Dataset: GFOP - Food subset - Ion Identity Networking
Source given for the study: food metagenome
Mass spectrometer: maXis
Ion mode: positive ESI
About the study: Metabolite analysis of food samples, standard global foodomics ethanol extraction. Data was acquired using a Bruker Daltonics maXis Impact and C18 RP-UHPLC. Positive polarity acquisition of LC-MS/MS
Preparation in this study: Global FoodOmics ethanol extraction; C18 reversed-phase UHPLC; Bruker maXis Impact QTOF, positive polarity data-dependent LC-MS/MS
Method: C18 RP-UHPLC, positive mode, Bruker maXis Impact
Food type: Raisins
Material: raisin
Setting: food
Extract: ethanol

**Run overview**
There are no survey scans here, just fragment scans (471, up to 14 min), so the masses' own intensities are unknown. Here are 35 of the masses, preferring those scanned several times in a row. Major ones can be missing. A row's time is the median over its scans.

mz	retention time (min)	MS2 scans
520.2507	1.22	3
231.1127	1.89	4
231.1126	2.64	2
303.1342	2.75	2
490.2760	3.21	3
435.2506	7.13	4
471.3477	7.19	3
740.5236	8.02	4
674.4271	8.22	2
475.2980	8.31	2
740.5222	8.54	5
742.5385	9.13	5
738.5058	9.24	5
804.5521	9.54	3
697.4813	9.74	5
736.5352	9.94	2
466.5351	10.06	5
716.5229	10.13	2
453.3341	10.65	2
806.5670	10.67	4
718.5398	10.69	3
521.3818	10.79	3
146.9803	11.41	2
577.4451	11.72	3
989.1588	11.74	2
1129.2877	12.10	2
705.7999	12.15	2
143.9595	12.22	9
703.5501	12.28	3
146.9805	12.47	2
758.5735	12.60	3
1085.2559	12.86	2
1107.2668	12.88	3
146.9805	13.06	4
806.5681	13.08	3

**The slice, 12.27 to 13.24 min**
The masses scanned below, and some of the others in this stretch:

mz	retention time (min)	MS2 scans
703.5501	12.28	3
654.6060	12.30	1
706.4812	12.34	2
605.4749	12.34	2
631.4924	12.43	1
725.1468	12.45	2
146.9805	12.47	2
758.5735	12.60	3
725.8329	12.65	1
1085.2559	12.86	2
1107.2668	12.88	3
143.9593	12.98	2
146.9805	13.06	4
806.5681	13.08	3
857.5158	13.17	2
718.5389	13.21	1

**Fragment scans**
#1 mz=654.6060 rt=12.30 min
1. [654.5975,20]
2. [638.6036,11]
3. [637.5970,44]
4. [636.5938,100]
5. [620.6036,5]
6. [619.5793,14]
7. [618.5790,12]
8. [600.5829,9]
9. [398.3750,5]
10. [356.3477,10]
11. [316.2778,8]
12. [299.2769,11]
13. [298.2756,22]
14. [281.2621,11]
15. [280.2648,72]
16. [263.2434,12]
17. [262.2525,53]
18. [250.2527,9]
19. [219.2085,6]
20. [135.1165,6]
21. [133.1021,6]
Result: C40H80NO5+; most likely C40H79NO5 as [M+H]+. No structure assigned. Confidence 0.98. Likely class: Sphingolipids.
Annotated peaks: 133.1021: C10H13+ | 135.1165: C10H15+ | 250.2527: C17H32N+ | 262.2525: C18H32N+ | 280.2648: C18H34NO+ | 298.2756: C18H36NO2+ | 636.5938: C40H78NO4+ loss of H2O | 654.5975: C40H80NO5+ (precursor)

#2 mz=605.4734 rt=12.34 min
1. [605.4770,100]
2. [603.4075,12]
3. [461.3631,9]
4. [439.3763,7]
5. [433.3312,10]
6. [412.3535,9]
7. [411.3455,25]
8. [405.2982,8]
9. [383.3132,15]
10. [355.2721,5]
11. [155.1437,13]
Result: Best ion formula, uncertain: C35H66NaO6+.
Annotated peaks: 155.1437: C10H19O+ | 383.3132: C21H44NaO4+ | 405.2982: C23H42NaO4+ | 411.3455: C23H48NaO4+ loss of C12H18O2 | 433.3312: C25H46NaO4+ loss of C10H20O2 | 439.3763: C25H52NaO4+ loss of C10H14O2 | 605.4770: C35H66NaO6+ (precursor)

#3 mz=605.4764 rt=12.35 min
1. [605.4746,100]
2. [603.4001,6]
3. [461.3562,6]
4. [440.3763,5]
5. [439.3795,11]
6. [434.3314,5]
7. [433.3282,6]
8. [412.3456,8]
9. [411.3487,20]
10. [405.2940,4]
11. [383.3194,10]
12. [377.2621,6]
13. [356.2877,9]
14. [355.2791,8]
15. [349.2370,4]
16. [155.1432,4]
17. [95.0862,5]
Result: Composition C35H66NaO6+; not identified further. A better scan would help confirm this.

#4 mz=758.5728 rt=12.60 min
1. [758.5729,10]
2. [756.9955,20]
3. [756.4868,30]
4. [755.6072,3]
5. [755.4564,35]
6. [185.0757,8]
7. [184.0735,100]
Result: Fragments are those of a phosphatidylcholine. Mass fits PC 34:2, C42H80NO8P, as [M+H]+.
Annotated peaks: 184.0735: C5H15NO4P+ | 758.5729: C42H81NO8P+ (precursor)

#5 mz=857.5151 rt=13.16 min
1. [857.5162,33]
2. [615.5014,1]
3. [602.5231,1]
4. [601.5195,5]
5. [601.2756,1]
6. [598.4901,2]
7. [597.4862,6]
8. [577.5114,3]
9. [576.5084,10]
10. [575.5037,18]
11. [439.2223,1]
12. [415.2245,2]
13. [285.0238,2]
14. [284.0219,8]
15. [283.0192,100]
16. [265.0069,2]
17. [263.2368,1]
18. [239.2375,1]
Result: C43H79NaO13P+; most likely C43H79O13P as [M+Na]+. No structure assigned. Confidence 0.99.
Annotated peaks: 283.0192: C6H13NaO9P+ | 857.5162: C43H79NaO13P+ (precursor)

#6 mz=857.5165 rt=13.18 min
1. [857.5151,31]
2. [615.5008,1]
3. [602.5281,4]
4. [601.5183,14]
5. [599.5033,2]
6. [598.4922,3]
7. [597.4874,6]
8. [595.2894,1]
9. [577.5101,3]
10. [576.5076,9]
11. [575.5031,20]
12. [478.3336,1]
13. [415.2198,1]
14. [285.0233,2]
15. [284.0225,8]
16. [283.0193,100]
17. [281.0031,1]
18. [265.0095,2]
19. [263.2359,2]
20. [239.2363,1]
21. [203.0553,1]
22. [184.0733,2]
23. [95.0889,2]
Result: C43H79NaO13P+; most likely C43H79O13P as [M+Na]+. No structure assigned. Confidence 0.99. Likely class: Glycerophospholipids.
Annotated peaks: 283.0193: C6H13NaO9P+

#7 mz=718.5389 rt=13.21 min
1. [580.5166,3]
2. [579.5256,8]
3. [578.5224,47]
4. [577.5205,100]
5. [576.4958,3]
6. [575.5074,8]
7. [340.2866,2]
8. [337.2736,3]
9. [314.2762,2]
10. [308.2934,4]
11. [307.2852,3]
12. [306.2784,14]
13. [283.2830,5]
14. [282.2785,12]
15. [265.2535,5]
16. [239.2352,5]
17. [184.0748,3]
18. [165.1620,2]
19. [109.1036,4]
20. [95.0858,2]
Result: Level 3: PE 34:1 | C39H76NO8P | [M+H]+.
Annotated peaks: 265.2535: C18H33O+ | 282.2785: C18H36NO+ | 306.2784: C20H36NO+ | 577.5205: C37H69O4+ loss of C2H8NO4P

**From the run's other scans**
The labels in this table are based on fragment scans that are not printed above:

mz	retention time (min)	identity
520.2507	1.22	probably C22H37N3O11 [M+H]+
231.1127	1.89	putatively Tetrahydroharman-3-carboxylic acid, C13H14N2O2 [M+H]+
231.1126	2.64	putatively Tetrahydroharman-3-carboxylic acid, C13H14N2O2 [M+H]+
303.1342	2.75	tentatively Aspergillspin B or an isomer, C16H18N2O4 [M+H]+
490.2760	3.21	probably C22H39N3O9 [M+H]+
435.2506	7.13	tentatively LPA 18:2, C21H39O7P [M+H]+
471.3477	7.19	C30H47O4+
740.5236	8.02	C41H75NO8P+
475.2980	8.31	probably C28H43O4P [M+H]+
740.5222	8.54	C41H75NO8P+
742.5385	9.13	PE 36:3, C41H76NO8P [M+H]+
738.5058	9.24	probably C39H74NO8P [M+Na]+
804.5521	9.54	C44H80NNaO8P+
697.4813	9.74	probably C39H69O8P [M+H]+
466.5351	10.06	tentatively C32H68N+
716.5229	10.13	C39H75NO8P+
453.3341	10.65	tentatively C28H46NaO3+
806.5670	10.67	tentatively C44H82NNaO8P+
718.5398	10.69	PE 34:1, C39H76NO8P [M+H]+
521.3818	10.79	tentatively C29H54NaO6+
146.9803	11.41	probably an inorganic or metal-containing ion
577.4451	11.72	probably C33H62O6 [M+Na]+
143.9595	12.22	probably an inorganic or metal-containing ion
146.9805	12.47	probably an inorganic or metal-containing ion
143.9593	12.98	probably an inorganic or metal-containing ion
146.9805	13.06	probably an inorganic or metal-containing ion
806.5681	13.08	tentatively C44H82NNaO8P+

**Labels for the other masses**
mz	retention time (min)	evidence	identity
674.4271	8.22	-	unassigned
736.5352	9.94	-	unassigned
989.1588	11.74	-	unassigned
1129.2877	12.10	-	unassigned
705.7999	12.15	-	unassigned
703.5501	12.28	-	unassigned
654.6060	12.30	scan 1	probably C40H79NO5 [M+H]+
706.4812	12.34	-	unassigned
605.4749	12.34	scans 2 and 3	tentatively C35H66NaO6+
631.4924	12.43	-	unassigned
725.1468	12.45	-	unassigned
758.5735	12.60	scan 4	PC 34:2, C42H80NO8P [M+H]+
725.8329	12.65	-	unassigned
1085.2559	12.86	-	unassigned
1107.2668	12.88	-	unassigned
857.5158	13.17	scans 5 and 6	probably C43H79O13P [M+Na]+
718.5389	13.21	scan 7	PE 34:1, C39H76NO8P [M+H]+